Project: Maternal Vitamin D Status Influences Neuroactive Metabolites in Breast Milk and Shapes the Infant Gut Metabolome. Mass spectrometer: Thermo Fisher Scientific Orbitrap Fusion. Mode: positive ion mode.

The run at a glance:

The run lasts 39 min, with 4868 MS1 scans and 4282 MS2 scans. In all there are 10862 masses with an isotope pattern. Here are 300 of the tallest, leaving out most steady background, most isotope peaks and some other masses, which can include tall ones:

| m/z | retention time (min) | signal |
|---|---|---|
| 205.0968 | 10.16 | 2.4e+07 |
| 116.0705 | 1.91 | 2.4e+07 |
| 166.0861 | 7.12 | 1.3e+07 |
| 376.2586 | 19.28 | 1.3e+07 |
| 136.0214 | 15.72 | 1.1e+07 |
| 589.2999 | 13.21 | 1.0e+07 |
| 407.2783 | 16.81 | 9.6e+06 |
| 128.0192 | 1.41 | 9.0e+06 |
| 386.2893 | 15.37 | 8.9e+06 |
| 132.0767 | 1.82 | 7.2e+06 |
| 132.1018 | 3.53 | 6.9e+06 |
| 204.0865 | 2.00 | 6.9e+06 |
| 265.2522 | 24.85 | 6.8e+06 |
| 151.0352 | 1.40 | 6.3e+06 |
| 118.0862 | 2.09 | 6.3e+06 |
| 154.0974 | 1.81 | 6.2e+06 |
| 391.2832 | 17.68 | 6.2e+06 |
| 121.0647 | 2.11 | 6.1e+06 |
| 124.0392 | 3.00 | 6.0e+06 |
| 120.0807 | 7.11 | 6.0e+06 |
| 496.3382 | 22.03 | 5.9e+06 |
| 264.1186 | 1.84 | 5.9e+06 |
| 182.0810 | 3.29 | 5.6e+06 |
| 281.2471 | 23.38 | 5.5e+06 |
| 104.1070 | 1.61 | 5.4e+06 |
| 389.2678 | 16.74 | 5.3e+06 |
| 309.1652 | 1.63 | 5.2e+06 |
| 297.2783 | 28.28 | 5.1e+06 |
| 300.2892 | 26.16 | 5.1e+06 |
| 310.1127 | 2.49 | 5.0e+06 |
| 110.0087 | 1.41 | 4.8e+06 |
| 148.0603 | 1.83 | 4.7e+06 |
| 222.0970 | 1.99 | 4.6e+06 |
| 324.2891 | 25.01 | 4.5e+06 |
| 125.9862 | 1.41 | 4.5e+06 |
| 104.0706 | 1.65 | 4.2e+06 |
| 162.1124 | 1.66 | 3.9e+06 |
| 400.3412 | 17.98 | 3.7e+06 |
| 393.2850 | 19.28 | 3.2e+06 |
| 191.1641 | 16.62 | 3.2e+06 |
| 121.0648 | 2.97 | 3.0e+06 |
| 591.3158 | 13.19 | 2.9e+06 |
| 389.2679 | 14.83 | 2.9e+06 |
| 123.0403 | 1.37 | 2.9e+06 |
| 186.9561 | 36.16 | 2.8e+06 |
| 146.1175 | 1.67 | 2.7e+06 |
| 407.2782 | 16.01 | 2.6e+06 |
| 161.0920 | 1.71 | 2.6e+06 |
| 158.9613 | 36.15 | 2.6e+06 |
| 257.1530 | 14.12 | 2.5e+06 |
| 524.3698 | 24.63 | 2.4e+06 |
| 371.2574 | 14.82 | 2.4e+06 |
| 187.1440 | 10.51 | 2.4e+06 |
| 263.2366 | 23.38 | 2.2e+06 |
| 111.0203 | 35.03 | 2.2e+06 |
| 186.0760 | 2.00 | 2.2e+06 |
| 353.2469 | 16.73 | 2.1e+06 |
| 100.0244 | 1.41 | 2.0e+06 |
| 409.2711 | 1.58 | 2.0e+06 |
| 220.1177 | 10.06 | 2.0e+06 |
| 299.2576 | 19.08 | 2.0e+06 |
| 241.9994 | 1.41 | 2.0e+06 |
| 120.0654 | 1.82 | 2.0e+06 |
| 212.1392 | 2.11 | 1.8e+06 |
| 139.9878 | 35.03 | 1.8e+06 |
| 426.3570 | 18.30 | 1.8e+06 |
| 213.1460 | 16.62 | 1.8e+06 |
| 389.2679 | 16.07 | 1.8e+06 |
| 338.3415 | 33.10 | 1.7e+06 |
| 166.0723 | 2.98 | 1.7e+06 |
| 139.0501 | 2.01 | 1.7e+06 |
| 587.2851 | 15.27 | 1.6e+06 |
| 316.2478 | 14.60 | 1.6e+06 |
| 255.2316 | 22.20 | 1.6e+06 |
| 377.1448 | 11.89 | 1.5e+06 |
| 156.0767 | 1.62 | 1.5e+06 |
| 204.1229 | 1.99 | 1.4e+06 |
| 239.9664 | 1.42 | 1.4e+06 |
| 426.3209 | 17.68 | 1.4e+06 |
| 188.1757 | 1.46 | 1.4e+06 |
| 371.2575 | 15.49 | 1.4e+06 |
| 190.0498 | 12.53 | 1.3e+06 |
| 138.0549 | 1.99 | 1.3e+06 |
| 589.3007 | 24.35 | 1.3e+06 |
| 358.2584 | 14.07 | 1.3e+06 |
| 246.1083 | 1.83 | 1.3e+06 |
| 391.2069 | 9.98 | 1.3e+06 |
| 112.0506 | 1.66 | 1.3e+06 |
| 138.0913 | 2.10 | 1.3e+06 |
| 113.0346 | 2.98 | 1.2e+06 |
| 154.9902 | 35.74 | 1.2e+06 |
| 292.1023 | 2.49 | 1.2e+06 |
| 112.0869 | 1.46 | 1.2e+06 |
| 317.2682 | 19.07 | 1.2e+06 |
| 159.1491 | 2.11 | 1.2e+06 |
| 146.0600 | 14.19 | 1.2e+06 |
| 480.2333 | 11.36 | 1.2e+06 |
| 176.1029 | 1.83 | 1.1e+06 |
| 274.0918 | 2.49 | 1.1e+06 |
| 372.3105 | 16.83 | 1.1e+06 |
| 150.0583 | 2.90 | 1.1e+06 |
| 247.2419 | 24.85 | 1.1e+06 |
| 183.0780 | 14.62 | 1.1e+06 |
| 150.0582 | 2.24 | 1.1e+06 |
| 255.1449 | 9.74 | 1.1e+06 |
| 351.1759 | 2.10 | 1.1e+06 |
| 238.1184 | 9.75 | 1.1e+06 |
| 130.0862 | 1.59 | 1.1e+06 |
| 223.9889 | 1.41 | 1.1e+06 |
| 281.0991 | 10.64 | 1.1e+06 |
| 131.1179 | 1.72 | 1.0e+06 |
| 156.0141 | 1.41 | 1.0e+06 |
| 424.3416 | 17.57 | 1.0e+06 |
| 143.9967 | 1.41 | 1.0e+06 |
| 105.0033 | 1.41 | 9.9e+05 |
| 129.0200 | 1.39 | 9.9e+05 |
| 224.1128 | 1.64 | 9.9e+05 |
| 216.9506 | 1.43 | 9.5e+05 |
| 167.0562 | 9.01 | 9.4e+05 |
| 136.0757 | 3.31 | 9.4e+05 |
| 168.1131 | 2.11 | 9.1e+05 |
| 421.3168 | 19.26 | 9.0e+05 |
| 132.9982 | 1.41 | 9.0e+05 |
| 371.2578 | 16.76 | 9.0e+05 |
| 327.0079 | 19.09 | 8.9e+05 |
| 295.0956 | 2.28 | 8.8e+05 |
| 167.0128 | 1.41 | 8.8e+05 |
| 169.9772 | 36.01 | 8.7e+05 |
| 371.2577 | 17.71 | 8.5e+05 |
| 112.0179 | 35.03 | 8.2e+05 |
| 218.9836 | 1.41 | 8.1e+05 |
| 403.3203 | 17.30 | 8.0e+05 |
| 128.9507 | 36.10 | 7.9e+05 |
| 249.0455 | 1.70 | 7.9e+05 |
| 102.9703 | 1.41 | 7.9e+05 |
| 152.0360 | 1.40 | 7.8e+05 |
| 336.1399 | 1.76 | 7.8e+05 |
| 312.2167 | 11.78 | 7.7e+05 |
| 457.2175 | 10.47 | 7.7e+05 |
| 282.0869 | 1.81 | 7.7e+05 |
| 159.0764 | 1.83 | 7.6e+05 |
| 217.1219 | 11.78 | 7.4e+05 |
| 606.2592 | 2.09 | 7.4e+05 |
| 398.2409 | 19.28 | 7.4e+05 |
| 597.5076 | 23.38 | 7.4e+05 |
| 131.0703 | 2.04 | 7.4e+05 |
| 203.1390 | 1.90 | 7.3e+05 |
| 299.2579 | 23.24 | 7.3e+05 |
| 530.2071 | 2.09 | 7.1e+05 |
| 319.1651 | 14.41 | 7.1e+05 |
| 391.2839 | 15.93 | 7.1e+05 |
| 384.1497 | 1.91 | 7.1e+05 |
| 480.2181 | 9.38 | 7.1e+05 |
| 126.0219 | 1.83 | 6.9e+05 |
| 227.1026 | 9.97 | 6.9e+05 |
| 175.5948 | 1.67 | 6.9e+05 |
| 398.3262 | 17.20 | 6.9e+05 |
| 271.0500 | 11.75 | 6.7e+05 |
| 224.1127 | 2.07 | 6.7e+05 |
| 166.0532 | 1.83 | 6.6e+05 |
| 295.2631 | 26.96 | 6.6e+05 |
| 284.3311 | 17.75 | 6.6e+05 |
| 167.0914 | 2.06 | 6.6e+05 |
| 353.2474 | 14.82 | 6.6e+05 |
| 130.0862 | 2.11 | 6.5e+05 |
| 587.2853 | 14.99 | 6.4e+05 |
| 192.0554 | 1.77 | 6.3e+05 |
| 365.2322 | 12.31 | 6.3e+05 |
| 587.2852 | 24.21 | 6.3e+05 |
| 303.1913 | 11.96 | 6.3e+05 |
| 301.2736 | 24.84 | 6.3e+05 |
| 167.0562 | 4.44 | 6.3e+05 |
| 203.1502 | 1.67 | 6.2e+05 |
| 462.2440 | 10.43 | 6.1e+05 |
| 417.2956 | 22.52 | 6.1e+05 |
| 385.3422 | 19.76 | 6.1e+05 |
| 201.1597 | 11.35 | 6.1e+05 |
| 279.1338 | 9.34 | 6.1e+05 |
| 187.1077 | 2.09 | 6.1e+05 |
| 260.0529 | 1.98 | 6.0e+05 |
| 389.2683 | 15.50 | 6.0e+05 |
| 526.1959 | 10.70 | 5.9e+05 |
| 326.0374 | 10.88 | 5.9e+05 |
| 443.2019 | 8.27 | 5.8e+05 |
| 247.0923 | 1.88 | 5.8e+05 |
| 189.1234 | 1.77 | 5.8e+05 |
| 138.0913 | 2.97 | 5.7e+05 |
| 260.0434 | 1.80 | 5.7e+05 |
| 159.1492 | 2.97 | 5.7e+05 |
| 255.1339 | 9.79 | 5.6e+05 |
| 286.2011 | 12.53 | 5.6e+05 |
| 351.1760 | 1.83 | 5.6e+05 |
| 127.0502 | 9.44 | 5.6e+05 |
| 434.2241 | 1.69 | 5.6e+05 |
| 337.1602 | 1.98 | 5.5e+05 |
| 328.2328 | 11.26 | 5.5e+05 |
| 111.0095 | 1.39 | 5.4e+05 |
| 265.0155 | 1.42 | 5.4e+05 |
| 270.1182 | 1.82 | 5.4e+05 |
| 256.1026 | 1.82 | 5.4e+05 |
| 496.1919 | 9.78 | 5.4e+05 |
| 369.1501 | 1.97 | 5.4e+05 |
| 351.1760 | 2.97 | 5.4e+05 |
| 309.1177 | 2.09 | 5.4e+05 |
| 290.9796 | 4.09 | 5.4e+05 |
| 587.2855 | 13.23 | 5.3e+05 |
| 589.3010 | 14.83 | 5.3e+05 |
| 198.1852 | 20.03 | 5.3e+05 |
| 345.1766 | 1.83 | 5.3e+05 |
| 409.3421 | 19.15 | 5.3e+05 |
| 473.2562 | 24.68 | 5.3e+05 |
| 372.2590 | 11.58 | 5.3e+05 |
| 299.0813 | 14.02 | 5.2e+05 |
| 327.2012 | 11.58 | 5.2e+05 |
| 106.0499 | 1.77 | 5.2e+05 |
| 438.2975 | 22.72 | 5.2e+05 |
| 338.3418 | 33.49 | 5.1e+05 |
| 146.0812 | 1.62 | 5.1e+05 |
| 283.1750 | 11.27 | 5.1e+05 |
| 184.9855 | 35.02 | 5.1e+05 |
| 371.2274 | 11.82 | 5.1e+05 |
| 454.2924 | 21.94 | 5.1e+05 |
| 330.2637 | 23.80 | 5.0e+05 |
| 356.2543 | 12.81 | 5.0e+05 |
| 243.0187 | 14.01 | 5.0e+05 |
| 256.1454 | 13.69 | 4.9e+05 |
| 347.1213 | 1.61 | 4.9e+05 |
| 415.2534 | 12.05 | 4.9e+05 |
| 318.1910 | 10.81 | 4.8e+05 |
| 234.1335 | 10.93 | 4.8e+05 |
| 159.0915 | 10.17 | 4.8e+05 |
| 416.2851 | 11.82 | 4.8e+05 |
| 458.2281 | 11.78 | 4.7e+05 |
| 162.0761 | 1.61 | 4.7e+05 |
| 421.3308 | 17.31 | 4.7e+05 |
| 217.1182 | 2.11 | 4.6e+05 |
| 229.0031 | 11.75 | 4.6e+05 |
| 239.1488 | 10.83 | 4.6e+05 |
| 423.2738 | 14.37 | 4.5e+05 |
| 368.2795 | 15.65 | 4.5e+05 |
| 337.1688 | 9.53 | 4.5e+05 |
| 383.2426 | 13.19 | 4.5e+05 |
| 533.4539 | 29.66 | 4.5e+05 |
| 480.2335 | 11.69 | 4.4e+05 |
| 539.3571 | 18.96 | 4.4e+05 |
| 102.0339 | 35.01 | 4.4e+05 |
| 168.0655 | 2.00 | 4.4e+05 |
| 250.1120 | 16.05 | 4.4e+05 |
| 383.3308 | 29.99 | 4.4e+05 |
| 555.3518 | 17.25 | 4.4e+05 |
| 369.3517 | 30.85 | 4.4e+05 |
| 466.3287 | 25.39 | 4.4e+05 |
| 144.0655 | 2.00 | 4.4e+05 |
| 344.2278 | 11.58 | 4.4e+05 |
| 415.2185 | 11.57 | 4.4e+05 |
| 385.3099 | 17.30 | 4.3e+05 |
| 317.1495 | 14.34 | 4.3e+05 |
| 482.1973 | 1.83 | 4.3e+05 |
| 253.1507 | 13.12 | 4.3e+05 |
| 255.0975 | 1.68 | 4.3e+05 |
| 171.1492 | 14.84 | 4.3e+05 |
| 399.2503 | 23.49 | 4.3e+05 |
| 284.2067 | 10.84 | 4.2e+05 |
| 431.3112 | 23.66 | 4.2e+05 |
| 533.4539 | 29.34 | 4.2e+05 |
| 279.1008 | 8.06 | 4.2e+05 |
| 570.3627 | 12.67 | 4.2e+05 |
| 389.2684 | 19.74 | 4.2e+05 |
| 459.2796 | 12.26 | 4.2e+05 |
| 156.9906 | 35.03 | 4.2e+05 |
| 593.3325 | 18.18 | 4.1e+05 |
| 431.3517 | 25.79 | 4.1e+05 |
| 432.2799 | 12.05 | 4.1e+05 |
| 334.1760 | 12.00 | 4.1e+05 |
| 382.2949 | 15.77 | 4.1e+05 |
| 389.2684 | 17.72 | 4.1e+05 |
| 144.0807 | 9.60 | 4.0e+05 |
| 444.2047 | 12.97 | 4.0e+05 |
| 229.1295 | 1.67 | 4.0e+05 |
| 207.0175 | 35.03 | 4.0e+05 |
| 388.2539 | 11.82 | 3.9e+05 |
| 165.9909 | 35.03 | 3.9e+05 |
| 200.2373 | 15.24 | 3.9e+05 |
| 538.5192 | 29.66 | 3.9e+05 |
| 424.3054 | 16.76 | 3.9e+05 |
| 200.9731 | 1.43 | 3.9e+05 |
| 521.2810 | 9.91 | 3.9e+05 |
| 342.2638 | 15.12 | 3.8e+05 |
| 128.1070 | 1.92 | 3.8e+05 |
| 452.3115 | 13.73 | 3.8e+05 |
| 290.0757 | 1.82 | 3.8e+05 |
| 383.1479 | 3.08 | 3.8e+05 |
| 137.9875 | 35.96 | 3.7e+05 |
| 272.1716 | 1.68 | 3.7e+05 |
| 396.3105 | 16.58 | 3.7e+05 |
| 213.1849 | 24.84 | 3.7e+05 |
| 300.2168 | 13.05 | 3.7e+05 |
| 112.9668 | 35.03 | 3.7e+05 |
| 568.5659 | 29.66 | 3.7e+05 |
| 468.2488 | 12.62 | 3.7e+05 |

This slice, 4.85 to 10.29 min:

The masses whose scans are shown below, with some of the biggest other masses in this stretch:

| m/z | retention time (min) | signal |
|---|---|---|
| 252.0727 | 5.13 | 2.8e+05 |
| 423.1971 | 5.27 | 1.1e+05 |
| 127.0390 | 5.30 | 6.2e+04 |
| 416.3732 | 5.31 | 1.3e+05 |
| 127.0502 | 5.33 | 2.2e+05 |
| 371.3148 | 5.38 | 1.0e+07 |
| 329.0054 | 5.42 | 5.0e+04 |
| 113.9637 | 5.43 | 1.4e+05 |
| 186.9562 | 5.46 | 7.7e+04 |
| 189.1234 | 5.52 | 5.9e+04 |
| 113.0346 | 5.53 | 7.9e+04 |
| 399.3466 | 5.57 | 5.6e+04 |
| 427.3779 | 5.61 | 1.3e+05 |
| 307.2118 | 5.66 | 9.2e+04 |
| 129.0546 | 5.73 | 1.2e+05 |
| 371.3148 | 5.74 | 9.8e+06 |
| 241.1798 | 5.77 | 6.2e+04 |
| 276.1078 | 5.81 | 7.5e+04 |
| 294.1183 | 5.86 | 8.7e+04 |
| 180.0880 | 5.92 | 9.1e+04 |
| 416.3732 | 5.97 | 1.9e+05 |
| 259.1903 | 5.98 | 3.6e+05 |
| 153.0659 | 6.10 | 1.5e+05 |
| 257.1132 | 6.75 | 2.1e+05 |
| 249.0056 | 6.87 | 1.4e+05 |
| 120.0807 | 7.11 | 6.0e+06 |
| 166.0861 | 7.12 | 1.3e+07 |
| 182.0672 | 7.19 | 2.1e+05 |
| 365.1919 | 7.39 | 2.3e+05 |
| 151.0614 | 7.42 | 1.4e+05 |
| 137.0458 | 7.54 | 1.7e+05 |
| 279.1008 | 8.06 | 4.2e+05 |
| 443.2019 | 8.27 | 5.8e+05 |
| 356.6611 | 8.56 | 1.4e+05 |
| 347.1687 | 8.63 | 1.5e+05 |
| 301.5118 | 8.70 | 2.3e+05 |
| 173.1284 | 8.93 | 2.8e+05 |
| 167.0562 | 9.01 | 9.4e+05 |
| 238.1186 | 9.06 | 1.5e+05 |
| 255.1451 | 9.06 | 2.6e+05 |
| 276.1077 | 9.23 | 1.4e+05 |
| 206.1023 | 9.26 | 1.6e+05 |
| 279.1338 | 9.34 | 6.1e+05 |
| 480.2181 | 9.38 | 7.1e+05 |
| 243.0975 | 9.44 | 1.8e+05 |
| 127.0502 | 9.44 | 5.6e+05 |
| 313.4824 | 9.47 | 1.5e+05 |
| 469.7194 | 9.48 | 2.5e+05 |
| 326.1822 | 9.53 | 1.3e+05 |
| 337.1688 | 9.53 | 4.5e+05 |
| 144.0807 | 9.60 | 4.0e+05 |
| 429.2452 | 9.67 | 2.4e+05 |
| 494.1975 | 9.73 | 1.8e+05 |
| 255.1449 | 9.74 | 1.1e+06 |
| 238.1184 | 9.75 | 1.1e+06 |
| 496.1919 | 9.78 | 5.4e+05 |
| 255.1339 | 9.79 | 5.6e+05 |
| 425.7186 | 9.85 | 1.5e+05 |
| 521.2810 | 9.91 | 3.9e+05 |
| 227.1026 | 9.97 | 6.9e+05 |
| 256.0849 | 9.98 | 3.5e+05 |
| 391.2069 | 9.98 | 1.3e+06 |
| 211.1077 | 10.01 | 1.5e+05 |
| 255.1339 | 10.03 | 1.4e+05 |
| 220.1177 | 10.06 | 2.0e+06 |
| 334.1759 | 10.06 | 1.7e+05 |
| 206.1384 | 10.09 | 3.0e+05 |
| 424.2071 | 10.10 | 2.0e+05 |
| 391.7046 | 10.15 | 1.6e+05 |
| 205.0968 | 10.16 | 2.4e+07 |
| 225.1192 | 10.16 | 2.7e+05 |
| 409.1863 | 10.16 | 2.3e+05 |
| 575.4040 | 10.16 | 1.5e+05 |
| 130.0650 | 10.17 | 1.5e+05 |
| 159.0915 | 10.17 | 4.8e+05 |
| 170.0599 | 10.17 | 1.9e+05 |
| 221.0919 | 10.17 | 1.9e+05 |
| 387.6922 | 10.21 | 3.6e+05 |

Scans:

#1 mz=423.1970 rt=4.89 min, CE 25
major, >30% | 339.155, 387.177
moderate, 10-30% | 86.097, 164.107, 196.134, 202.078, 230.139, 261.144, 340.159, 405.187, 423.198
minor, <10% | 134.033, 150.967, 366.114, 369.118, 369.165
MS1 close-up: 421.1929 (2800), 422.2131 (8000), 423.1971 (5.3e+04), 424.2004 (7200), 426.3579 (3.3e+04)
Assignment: Likely formula C17H30N2O10 ([M+H]+, ion C17H31N2O10+). (p = 0.96).
Peak formulas, by exact mass: 86.097 C5H12N+; 164.107 C10H14NO+; 196.134 C11H18NO2+; 230.139 C11H20NO4+; 261.144 C11H21N2O5+; 339.155 C16H23N2O6+; 369.165 C17H25N2O7+ (loss of 3 H2O); 387.177 C17H27N2O8+ (loss of 2 H2O); 405.187 C17H29N2O9+ (loss of H2O); 423.198 precursor
Chance of each structure for C17H30N2O10 [M+H]+: 0.14 CC(C)CC(NCC(=O)C(O)C(O)C(O)CO)C(=O)NC(CCC(=O)O)C(=O)O (in silico); 0.05 N-Fructosyl isoleucylglutamate, CCC(C)C(NCC1(O)OCC(O)C(O)C1O)C(=O)NC(CCC(=O)O)C(=O)O; 0.03 CCC(C)C(NCC(=O)C(O)C(O)C(O)CO)C(=O)NC(CCC(=O)O)C(=O)O (in silico); 0.78 other

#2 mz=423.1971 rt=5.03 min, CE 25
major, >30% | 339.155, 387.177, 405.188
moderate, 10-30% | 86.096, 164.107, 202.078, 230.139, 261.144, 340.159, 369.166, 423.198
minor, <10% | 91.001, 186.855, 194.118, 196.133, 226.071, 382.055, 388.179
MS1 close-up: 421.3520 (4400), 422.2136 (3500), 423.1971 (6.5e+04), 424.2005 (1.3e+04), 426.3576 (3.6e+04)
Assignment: Likely formula C17H30N2O10 ([M+H]+, ion C17H31N2O10+). (p = 0.96).
Peak formulas, by exact mass: 86.096 C5H12N+; 164.107 C10H14NO+; 194.118 C11H16NO2+; 196.133 C11H18NO2+; 226.071 C10H12NO5+; 230.139 C11H20NO4+; 261.144 C11H21N2O5+; 339.155 C16H23N2O6+; 369.166 C17H25N2O7+ (loss of 3 H2O); 387.177 C17H27N2O8+ (loss of 2 H2O); 405.188 C17H29N2O9+ (loss of H2O); 423.198 precursor
Chance of each structure for C17H30N2O10 [M+H]+: 0.14 CC(C)CC(NCC(=O)C(O)C(O)C(O)CO)C(=O)NC(CCC(=O)O)C(=O)O (in silico); 0.05 N-Fructosyl isoleucylglutamate, CCC(C)C(NCC1(O)OCC(O)C(O)C1O)C(=O)NC(CCC(=O)O)C(=O)O; 0.03 CCC(C)C(NCC(=O)C(O)C(O)C(O)CO)C(=O)NC(CCC(=O)O)C(=O)O (in silico); 0.78 other

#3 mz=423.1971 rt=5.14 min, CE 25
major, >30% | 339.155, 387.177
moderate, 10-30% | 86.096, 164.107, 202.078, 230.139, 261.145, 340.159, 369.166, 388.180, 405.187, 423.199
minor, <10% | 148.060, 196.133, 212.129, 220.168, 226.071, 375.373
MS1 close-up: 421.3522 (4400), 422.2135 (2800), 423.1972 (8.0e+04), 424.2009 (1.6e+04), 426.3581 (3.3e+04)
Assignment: Likely formula C17H30N2O10 ([M+H]+, ion C17H31N2O10+). (p = 0.97). Likely class: Carboxylic acids and derivatives.
Peak formulas, by exact mass: 86.096 C5H12N+; 148.060 C5H10NO4+; 164.107 C10H14NO+; 196.133 C11H18NO2+; 212.129 C11H18NO3+; 226.071 C10H12NO5+; 230.139 C11H20NO4+; 261.145 C11H21N2O5+; 339.155 C16H23N2O6+; 369.166 C17H25N2O7+ (loss of 3 H2O); 387.177 C17H27N2O8+ (loss of 2 H2O); 405.187 C17H29N2O9+ (loss of H2O); 423.199 precursor
Chance of each structure for C17H30N2O10 [M+H]+: 0.14 CC(C)CC(NCC(=O)C(O)C(O)C(O)CO)C(=O)NC(CCC(=O)O)C(=O)O (in silico); 0.05 N-Fructosyl isoleucylglutamate, CCC(C)C(NCC1(O)OCC(O)C(O)C1O)C(=O)NC(CCC(=O)O)C(=O)O; 0.03 CCC(C)C(NCC(=O)C(O)C(O)C(O)CO)C(=O)NC(CCC(=O)O)C(=O)O (in silico); 0.78 other

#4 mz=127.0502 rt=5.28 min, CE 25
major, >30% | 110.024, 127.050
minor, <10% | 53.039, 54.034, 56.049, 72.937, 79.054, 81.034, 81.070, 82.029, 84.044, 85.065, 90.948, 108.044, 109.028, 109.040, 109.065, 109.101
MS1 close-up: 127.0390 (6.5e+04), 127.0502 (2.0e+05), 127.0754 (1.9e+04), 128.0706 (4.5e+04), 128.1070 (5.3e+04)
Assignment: [M+H]+ of C5H6N2O2. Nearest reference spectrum Thymine, Cc1cnc(O)nc1O; the fit is partial, so an isomer is as likely.
Peak formulas, by exact mass: 54.034 C3H4N+ (loss of C2H3NO2); 56.049 C3H6N+ (loss of C2HNO2); 82.029 C4H4NO+ (loss of CH3NO); 84.044 C4H6NO+ (loss of HNCO); 109.040 C5H5N2O+ (loss of H2O); 110.024 C5H4NO2+ (loss of NH3); 127.050 precursor

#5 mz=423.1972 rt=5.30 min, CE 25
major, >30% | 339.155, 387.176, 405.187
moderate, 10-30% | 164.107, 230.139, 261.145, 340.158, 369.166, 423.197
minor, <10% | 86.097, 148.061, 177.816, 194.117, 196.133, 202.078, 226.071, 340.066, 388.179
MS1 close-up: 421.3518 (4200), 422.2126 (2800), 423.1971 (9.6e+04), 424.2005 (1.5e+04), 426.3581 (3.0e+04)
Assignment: Likely formula C17H30N2O10 ([M+H]+, ion C17H31N2O10+). (p = 0.96). Likely class: Carboxylic acids and derivatives.
Peak formulas, by exact mass: 86.097 C5H12N+; 148.061 C5H10NO4+; 164.107 C10H14NO+; 194.117 C11H16NO2+; 196.133 C11H18NO2+; 226.071 C10H12NO5+; 230.139 C11H20NO4+; 261.145 C11H21N2O5+; 339.155 C16H23N2O6+; 369.166 C17H25N2O7+ (loss of 3 H2O); 387.176 C17H27N2O8+ (loss of 2 H2O); 405.187 C17H29N2O9+ (loss of H2O); 423.197 precursor
Chance of each structure for C17H30N2O10 [M+H]+: 0.14 CC(C)CC(NCC(=O)C(O)C(O)C(O)CO)C(=O)NC(CCC(=O)O)C(=O)O (in silico); 0.05 N-Fructosyl isoleucylglutamate, CCC(C)C(NCC1(O)OCC(O)C(O)C1O)C(=O)NC(CCC(=O)O)C(=O)O; 0.03 CCC(C)C(NCC(=O)C(O)C(O)C(O)CO)C(=O)NC(CCC(=O)O)C(=O)O (in silico); 0.78 other

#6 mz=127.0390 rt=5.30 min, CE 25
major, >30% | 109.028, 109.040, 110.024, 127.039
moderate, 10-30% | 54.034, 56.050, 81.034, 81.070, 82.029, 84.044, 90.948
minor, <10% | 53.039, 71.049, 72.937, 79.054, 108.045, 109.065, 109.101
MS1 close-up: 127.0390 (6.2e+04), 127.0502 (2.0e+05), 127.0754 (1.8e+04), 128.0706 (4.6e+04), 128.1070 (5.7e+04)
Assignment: The ion is C6H7O3+. The spectrum may be mixed.

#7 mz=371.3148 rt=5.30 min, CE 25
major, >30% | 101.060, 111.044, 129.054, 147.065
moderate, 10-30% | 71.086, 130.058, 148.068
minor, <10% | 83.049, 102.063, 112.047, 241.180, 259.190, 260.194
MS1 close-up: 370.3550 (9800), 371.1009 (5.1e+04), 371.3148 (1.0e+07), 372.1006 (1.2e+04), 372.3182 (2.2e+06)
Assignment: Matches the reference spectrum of Di(2-ethylhexyl) adipate. Formula C22H42O4, ion [M+H]+, structure CCCCC(CC)COC(=O)CCCCC(=O)OCC(CC)CCCC. Isomers are not excluded. Belongs to Fatty Acyls.
Peak formulas, by exact mass: 71.086 C5H11+; 83.049 C5H7O+; 101.060 C5H9O2+; 111.044 C6H7O2+; 129.054 C6H9O3+; 147.065 C6H11O4+; 241.180 C14H25O3+; 259.190 C14H27O4+

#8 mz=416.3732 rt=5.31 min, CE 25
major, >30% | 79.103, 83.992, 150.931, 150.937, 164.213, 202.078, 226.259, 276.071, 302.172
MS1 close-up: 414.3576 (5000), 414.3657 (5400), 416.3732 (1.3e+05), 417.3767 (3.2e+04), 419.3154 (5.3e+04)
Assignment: Best ion formula, uncertain: C24H50NO4+. Some main peaks are unassigned, so the spectrum may be mixed.

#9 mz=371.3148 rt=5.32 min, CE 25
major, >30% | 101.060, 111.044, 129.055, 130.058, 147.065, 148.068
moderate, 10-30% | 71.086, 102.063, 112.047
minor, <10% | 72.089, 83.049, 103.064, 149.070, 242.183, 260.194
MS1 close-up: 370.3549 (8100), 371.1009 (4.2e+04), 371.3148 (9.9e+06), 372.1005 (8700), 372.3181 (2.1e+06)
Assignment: Formula C22H42O4, ion [M+H]+. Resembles Di(2-ethylhexyl) adipate (C(C)CCC(CC)COC(=O)CCCCC(=O)OCC(CC)CCCC) but not peak for peak; possibly an isomer. Compound class: Lipids and lipid-like molecules > Fatty Acyls.
Peak formulas, by exact mass: 71.086 C5H11+; 83.049 C5H7O+; 101.060 C5H9O2+; 111.044 C6H7O2+; 129.055 C6H9O3+; 147.065 C6H11O4+

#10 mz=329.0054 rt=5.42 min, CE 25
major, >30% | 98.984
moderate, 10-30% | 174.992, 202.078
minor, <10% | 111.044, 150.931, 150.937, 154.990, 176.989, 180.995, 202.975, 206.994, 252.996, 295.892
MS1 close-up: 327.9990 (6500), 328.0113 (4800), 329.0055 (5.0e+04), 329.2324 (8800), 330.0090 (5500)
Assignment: Best ion formula, uncertain: C9H19Cl3O4P+. The selected precursor is its M+2 isotope peak. (p = 0.72)

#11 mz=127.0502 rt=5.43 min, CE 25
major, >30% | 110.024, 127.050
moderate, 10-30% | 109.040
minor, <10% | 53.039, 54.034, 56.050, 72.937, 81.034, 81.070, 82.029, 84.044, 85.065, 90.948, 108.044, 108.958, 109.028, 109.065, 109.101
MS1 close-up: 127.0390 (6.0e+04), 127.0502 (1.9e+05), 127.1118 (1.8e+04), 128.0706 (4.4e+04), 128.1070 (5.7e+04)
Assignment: Tentative: Thymine (C5H6N2O2, [M+H]+), Cc1cnc(O)nc1O, or a close isomer.
Peak formulas, by exact mass: 54.034 C3H4N+ (loss of C2H3NO2); 56.050 C3H6N+ (loss of C2HNO2); 82.029 C4H4NO+ (loss of CH3NO); 84.044 C4H6NO+ (loss of HNCO); 109.040 C5H5N2O+ (loss of H2O); 110.024 C5H4NO2+ (loss of NH3); 127.050 precursor

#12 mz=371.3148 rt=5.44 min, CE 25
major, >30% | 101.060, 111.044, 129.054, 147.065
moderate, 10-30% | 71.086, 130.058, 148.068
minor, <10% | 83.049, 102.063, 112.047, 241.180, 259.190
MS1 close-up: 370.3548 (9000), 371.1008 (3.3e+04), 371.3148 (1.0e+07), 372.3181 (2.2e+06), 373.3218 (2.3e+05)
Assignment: Putatively Di(2-ethylhexyl) adipate (C22H42O4, [M+H]+): CCCCC(CC)COC(=O)CCCCC(=O)OCC(CC)CCCC. Belongs to Lipids and lipid-like molecules / Fatty Acyls.
Peak formulas, by exact mass: 71.086 C5H11+; 83.049 C5H7O+; 101.060 C5H9O2+; 111.044 C6H7O2+; 129.054 C6H9O3+; 147.065 C6H11O4+; 241.180 C14H25O3+; 259.190 C14H27O4+

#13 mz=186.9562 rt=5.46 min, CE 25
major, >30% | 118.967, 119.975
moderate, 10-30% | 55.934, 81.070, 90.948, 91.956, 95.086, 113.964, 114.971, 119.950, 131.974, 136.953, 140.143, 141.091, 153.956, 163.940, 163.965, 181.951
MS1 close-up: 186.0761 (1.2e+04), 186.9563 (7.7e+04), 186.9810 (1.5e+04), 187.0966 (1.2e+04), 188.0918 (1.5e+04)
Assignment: Likely inorganic or metal-containing ion. (p = 0.80)

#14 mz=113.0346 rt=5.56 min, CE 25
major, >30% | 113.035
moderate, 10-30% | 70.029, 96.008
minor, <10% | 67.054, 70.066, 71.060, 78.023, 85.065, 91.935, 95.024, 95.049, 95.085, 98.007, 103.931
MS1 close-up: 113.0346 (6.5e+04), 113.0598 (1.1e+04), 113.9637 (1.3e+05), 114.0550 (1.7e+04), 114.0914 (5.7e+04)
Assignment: Best ion formula, uncertain: C4H5N2O2+. This spectrum alone may not be enough to confirm it. (p = 0.74).
Peak formulas, by exact mass: 70.029 C3H4NO+ (loss of HNCO); 95.024 C4H3N2O+ (loss of H2O); 96.008 C4H2NO2+ (loss of NH3); 113.035 precursor
Chance of each structure for C4H4N2O2 [M+H]+: 0.30 Uracil, O=c1cc[nH]c(=O)[nH]1; 0.70 other

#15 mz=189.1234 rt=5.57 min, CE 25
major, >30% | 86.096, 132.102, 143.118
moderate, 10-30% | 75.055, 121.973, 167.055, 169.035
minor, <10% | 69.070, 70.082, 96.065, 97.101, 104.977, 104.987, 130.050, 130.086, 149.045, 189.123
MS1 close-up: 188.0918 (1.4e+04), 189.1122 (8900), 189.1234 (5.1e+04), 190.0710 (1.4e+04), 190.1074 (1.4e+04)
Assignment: Likely formula C8H16N2O3 ([M+H]+, ion C8H17N2O3+). (p = 0.94). Likely class: Carboxylic acids and derivatives.
Peak formulas, by exact mass: 69.070 C5H9+; 75.055 C2H7N2O+; 86.096 C5H12N+; 97.101 C7H13+ (loss of CH4N2O3); 130.050 C5H8NO3+ (loss of C3H9N); 130.086 C6H12NO2+ (loss of C2H5NO); 132.102 C6H14NO2+ (loss of C2H3NO); 143.118 C7H15N2O+ (loss of CH2O2); 189.123 precursor
Chance of each structure for C8H16N2O3 [M+H]+: 0.10 Gly-Ile, CCC(C)C(NC(=O)CN)C(=O)O; 0.10 Gly-Leu, CC(C)CC(NC(=O)CN)C(=O)O; 0.80 other

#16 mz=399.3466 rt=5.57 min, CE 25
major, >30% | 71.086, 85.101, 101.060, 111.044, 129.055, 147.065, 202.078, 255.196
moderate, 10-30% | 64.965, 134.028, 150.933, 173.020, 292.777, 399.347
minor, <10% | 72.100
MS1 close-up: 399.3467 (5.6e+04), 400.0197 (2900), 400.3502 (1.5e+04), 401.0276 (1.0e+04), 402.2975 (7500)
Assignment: Likely formula C24H46O4 ([M+H]+, ion C24H47O4+). (p = 0.99). Likely class: Fatty Acyls.
Peak formulas, by exact mass: 71.086 C5H11+; 85.101 C6H13+; 101.060 C5H9O2+; 111.044 C6H7O2+; 129.055 C6H9O3+; 147.065 C6H11O4+; 255.196 C15H27O3+; 399.347 precursor
Chance of each structure for C24H46O4 [M+H]+: 0.21 bis(7-methyloctyl) hexanedioate, CC(C)CCCCCCOC(=O)CCCCC(=O)OCCCCCCC(C)C; 0.05 bis(3,5,5-trimethylhexyl) hexanedioate, CC(CCOC(=O)CCCCC(=O)OCCC(C)CC(C)(C)C)CC(C)(C)C; 0.74 other

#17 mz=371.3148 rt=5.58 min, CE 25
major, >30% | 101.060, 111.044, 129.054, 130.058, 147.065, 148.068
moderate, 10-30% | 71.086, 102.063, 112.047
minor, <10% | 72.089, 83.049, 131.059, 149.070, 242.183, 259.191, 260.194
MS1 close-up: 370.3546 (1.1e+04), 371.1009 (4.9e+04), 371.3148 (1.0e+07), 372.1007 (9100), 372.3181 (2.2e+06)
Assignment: C22H42O4, [M+H]+: Di(2-ethylhexyl) adipate or an isomer (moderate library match). C(CCCC(=O)OCC(CC)CCCC)C(=O)OCC(CC)CCCC.
Peak formulas, by exact mass: 71.086 C5H11+; 83.049 C5H7O+; 101.060 C5H9O2+; 111.044 C6H7O2+; 129.054 C6H9O3+; 147.065 C6H11O4+; 259.191 C14H27O4+

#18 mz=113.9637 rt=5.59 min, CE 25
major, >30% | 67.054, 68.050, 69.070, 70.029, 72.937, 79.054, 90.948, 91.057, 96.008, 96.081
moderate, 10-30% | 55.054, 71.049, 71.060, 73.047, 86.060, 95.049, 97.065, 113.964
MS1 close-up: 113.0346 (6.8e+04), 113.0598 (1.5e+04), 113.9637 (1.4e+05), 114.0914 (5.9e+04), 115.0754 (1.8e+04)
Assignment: Likely iron adduct ion: FeC2H4NO+. (p = 0.90)

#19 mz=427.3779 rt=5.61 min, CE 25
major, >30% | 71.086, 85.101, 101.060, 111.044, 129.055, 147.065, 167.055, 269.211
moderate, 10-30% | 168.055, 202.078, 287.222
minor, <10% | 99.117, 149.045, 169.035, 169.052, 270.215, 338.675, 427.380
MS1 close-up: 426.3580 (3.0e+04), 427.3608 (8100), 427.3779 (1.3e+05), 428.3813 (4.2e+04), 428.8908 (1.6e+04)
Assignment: Likely formula C26H50O4 ([M+H]+, ion C26H51O4+). (p = 0.99). Likely class: Fatty Acyls.
Peak formulas, by exact mass: 71.086 C5H11+; 85.101 C6H13+; 99.117 C7H15+; 101.060 C5H9O2+; 111.044 C6H7O2+; 129.055 C6H9O3+; 147.065 C6H11O4+; 269.211 C16H29O3+; 287.222 C16H31O4+; 427.380 precursor
Chance of each structure for C26H50O4 [M+H]+: 0.21 bis(8-methylnonyl) hexanedioate, CC(C)CCCCCCCOC(=O)CCCCC(=O)OCCCCCCCC(C)C; 0.05 didecyl hexanedioate, CCCCCCCCCCOC(=O)CCCCC(=O)OCCCCCCCCCC; 0.04 CC(C)CCCC(C)CCOC(=O)CCCCC(=O)OCCC(C)CCCC(C)C (in silico); 0.04 bis(5-methyl-2-propan-2-ylhexyl) hexanedioate, CC(C)CCC(COC(=O)CCCCC(=O)OCC(CCC(C)C)C(C)C)C(C)C; 0.04 bis(2-ethyloctyl) hexanedioate, CCCCCCC(CC)COC(=O)CCCCC(=O)OCC(CC)CCCCCC; 0.62 other

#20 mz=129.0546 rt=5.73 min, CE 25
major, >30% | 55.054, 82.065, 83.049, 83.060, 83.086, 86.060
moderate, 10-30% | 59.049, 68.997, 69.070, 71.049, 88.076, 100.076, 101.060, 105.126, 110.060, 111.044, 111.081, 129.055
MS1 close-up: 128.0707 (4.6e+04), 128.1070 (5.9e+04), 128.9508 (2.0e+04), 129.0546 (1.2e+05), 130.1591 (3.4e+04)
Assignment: Likely formula C6H8O3 ([M+H]+, ion C6H9O3+).

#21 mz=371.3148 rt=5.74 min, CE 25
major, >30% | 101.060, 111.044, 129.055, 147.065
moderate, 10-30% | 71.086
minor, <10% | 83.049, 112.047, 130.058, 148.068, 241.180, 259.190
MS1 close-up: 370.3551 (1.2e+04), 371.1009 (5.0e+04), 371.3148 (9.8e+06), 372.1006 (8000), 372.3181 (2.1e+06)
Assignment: Putatively Di(2-ethylhexyl) adipate (C22H42O4, [M+H]+): CCCCC(CC)COC(=O)CCCCC(=O)OCC(CC)CCCC. Class: Lipids and lipid-like molecules > Fatty Acyls.
Peak formulas, by exact mass: 71.086 C5H11+; 83.049 C5H7O+; 101.060 C5H9O2+; 111.044 C6H7O2+; 129.055 C6H9O3+; 147.065 C6H11O4+; 241.180 C14H25O3+; 259.190 C14H27O4+

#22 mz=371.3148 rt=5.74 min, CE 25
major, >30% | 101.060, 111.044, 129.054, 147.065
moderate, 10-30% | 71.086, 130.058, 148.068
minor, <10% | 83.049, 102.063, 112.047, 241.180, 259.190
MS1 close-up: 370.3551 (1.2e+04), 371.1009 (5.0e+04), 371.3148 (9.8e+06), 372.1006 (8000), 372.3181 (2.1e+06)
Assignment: C22H42O4, seen as [M+H]+. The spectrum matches Di(2-ethylhexyl) adipate, CCCCC(CC)COC(=O)CCCCC(=O)OCC(CC)CCCC (MSI level 2).
Peak formulas, by exact mass: 71.086 C5H11+; 83.049 C5H7O+; 101.060 C5H9O2+; 111.044 C6H7O2+; 129.054 C6H9O3+; 147.065 C6H11O4+; 241.180 C14H25O3+; 259.190 C14H27O4+

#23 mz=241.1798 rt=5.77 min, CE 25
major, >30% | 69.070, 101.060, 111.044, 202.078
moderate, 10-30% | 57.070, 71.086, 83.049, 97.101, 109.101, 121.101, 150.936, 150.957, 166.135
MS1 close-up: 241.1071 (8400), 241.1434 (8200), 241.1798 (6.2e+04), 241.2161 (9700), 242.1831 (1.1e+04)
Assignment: Best ion formula, uncertain: C14H25O3+. (p = 0.80).
Peak formulas, by exact mass: 57.070 C4H9+; 69.070 C5H9+; 71.086 C5H11+; 83.049 C5H7O+; 97.101 C7H13+; 101.060 C5H9O2+; 109.101 C8H13+; 111.044 C6H7O2+; 121.101 C9H13+

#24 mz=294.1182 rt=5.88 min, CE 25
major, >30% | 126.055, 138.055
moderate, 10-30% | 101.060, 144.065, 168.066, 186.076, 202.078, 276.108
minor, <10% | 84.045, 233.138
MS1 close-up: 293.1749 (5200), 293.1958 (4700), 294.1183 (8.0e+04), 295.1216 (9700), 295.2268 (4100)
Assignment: Level 2: N-Acetylmuramic Acid | C11H19NO8 | [M+H]+ | C1(NC(C)=O)C(O)OC(CO)C(O)C1OC(C)C(=O)O Stereochemistry is not determined. (Organic oxygen compounds / Organooxygen compounds).
Peak formulas, by exact mass: 84.045 C4H6NO+; 126.055 C6H8NO2+; 138.055 C7H8NO2+; 144.065 C6H10NO3+; 168.066 C8H10NO3+; 186.076 C8H12NO4+; 276.108 C11H18NO7+ (loss of H2O)

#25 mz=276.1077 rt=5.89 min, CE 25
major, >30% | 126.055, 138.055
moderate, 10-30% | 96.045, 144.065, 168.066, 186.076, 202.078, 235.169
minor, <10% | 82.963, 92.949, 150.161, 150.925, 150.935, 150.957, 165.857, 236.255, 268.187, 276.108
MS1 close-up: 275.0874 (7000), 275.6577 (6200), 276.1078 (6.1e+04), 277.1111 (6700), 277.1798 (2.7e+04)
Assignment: Elutes with scan 24, and the two masses fit one molecule, C11H19NO8, as [M+H]+ there and [M+H-H2O]+ here. Tentatively N-Acetylmuramic Acid, CC(=O)NC1C(O)OC(CO)C(O)C1OC(C)C(=O)O or a related isomer (C11H19NO8, [M+H-H2O]+). Another ion of the same compound would help confirm this. (p = 0.53).
Peak formulas, by exact mass: 96.045 C5H6NO+; 126.055 C6H8NO2+; 138.055 C7H8NO2+; 144.065 C6H10NO3+; 168.066 C8H10NO3+; 186.076 C8H12NO4+ (loss of C3H6O3); 276.108 precursor

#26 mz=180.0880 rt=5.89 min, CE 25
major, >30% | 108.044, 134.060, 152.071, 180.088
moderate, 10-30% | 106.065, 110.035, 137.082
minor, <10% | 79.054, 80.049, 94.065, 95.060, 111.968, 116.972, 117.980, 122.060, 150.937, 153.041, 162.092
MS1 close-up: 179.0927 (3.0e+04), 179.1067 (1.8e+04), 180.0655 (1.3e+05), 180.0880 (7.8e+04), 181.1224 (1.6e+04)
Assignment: Tentatively CN(C)c1nc2nc[nH]c2c(=O)[nH]1 or a related isomer (C7H9N5O, [M+H]+). (p = 0.51) The spectrum may be mixed.
Peak formulas, by exact mass: 80.049 C5H6N+; 95.060 C5H7N2+ (loss of C2H3N3O); 110.035 C4H4N3O+ (loss of C3H6N2); 137.082 C6H9N4+ (loss of HNCO); 180.088 precursor
Chance of each structure for C7H9N5O [M+H]+: 0.41 CN(C)c1nc2nc[nH]c2c(=O)[nH]1; 0.59 other

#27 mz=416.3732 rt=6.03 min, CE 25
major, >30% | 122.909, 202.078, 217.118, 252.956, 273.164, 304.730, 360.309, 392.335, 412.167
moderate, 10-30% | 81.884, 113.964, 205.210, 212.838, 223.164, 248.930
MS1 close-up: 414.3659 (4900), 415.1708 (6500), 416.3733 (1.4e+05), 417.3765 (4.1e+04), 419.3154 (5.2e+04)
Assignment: Best ion formula, uncertain: C24H50NO4+. This scan alone may not settle the call. Some main peaks are unassigned, so the spectrum may be mixed.

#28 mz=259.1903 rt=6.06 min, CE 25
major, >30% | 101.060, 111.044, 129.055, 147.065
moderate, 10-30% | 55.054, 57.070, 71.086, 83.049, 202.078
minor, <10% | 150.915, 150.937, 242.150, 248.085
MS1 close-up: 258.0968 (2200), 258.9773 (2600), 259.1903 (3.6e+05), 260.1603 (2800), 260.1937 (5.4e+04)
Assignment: Likely Mono(2-ethylhexyl) adipate, CCCCC(CC)COC(=O)CCCCC(=O)O or a close isomer (C14H26O4, [M+H]+). (p = 0.82).
Peak formulas, by exact mass: 55.054 C4H7+; 57.070 C4H9+; 71.086 C5H11+; 83.049 C5H7O+; 101.060 C5H9O2+; 111.044 C6H7O2+; 129.055 C6H9O3+; 147.065 C6H11O4+
Chance of each structure for C14H26O4 [M+H]+: 0.20 Mono(2-ethylhexyl) adipate, CCCCC(CC)COC(=O)CCCCC(=O)O; 0.04 Diisobutyl adipate, CC(C)COC(=O)CCCCC(=O)OCC(C)C; 0.76 other

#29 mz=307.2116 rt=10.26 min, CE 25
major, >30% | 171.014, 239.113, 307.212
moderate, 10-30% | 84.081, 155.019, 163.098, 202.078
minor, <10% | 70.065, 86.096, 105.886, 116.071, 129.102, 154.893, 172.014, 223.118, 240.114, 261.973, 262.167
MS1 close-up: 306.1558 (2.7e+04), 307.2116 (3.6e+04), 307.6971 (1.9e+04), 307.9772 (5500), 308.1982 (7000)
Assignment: Small ions: 129.102 C6H13N2O+, 116.071 C5H10NO2+, 86.096 C5H12N+, 84.081 C5H10N+, 70.065 C4H8N+. The spectrum may be mixed.

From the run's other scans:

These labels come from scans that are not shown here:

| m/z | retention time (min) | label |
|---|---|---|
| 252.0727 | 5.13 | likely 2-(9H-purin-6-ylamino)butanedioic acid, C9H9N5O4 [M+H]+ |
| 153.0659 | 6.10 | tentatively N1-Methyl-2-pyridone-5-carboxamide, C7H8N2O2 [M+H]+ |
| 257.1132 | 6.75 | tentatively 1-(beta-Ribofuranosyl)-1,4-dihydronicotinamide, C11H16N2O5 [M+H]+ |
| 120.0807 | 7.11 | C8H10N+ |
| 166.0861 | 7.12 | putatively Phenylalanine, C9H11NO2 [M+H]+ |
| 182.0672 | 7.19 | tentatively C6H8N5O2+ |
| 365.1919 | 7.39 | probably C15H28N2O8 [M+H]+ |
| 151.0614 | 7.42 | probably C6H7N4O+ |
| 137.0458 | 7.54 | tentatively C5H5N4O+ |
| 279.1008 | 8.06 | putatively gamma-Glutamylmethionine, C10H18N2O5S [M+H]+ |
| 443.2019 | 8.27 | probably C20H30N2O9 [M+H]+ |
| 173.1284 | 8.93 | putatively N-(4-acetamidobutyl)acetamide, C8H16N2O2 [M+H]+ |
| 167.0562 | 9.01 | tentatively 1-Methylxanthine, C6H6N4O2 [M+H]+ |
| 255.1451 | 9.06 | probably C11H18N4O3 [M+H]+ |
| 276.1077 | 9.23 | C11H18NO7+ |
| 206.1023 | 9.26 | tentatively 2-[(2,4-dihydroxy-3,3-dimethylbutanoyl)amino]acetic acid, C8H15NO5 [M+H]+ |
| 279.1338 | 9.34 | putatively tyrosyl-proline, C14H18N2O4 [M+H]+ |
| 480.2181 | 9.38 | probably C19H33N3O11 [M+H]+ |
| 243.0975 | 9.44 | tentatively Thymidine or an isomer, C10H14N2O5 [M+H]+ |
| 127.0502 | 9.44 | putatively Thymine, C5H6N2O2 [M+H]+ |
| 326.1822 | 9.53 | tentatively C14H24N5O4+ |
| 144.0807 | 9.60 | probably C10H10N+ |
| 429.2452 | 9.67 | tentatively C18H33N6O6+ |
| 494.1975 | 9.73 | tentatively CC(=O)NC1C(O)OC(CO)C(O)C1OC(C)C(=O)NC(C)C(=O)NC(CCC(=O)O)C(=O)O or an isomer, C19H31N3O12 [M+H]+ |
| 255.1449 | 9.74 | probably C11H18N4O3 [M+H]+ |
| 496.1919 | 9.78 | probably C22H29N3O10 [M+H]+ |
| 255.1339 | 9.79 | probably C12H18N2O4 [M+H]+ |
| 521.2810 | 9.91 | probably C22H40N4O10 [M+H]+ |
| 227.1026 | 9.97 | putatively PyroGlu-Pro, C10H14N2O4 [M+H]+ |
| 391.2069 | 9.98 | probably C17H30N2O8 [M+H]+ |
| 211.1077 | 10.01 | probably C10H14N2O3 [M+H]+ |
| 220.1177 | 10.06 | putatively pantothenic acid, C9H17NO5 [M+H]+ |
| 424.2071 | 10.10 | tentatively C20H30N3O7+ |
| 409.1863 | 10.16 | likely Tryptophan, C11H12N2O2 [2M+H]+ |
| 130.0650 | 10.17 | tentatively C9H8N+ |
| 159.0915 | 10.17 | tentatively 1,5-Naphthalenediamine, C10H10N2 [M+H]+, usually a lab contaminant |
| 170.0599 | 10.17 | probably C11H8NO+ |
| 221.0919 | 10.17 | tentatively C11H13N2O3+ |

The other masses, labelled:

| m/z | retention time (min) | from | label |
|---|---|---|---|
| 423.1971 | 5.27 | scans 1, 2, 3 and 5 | probably C17H30N2O10 [M+H]+ |
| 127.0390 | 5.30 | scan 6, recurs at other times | probably C6H7O3+ (the spectrum may be mixed) (perhaps background, or a peak's tail) |
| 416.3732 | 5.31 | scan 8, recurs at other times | tentatively C24H50NO4+ (the spectrum may be mixed) (perhaps background, or a peak's tail) |
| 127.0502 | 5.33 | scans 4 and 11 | tentatively Thymine or an isomer, C5H6N2O2 [M+H]+ |
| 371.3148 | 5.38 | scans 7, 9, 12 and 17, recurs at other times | putatively Di(2-ethylhexyl) adipate, C22H42O4 [M+H]+, usually a lab contaminant (perhaps background, or a peak's tail) |
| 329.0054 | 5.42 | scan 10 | perhaps an isotope peak of C9H19Cl3O4P+ |
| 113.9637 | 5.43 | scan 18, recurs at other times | probably an iron adduct ion (perhaps background, or a peak's tail) |
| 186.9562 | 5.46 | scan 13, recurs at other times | probably an inorganic or metal-containing ion (perhaps background, or a peak's tail) |
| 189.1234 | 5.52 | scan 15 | probably C8H16N2O3 [M+H]+ |
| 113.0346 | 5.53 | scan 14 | tentatively C4H5N2O2+ |
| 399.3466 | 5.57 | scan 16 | probably C24H46O4 [M+H]+ |
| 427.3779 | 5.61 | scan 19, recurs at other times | probably C26H50O4 [M+H]+ (perhaps background, or a peak's tail) |
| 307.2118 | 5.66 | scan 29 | unknown |
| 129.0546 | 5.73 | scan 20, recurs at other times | probably C6H8O3 [M+H]+ (perhaps background, or a peak's tail) |
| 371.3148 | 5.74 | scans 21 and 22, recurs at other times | putatively Di(2-ethylhexyl) adipate, C22H42O4 [M+H]+, usually a lab contaminant (perhaps background, or a peak's tail) |
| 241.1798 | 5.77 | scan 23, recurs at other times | tentatively C14H25O3+ (perhaps background, or a peak's tail) |
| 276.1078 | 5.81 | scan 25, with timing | probably [M+H-H2O]+ of the molecule that gives 294.1183 (putatively N-Acetylmuramic Acid) |
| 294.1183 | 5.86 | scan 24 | putatively N-Acetylmuramic Acid, C11H19NO8 [M+H]+ |
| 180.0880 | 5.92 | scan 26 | tentatively CN(C)c1nc2nc[nH]c2c(=O)[nH]1 or an isomer, C7H9N5O [M+H]+ (the spectrum may be mixed) |
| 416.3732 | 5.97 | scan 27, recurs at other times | tentatively C24H50NO4+ (the spectrum may be mixed) (perhaps background, or a peak's tail) |
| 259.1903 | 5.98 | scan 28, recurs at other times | likely Mono(2-ethylhexyl) adipate or an isomer, C14H26O4 [M+H]+, usually a lab contaminant (perhaps background, or a peak's tail) |
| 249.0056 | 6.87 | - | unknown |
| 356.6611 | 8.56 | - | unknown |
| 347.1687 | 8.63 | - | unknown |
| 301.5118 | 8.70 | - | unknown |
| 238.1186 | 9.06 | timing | probably [M+H-NH3]+ of the molecule that gives 255.1451 (C11H18N4O3) |
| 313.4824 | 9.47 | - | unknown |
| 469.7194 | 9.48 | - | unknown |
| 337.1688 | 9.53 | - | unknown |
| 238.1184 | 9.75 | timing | probably [M+H-NH3]+ of the molecule that gives 255.1449 (C11H18N4O3) |
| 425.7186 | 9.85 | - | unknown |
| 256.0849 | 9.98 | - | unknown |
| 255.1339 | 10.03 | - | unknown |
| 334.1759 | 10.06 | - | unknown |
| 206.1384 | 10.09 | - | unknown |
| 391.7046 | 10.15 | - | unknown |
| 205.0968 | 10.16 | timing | probably [M+H]+ of the molecule that gives 409.1863 (likely Tryptophan) |
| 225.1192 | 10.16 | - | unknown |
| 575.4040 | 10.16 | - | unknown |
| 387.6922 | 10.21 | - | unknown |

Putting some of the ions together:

- At 5.86 min, 2 masses probably come from one molecule, putatively N-Acetylmuramic Acid (C11H19NO8): 294.1183 [M+H]+ and 276.1078 [M+H-H2O]+.
- At 9.06 min, 2 masses probably come from one molecule, C11H18N4O3: 255.1451 [M+H]+ and 238.1186 [M+H-NH3]+.
- At 9.74 min, 2 masses probably come from one molecule, C11H18N4O3: 255.1449 [M+H]+ and 238.1184 [M+H-NH3]+.
- At 10.16 min, 2 masses probably come from one molecule, likely Tryptophan (C11H12N2O2): 409.1863 [2M+H]+ and 205.0968 [M+H]+.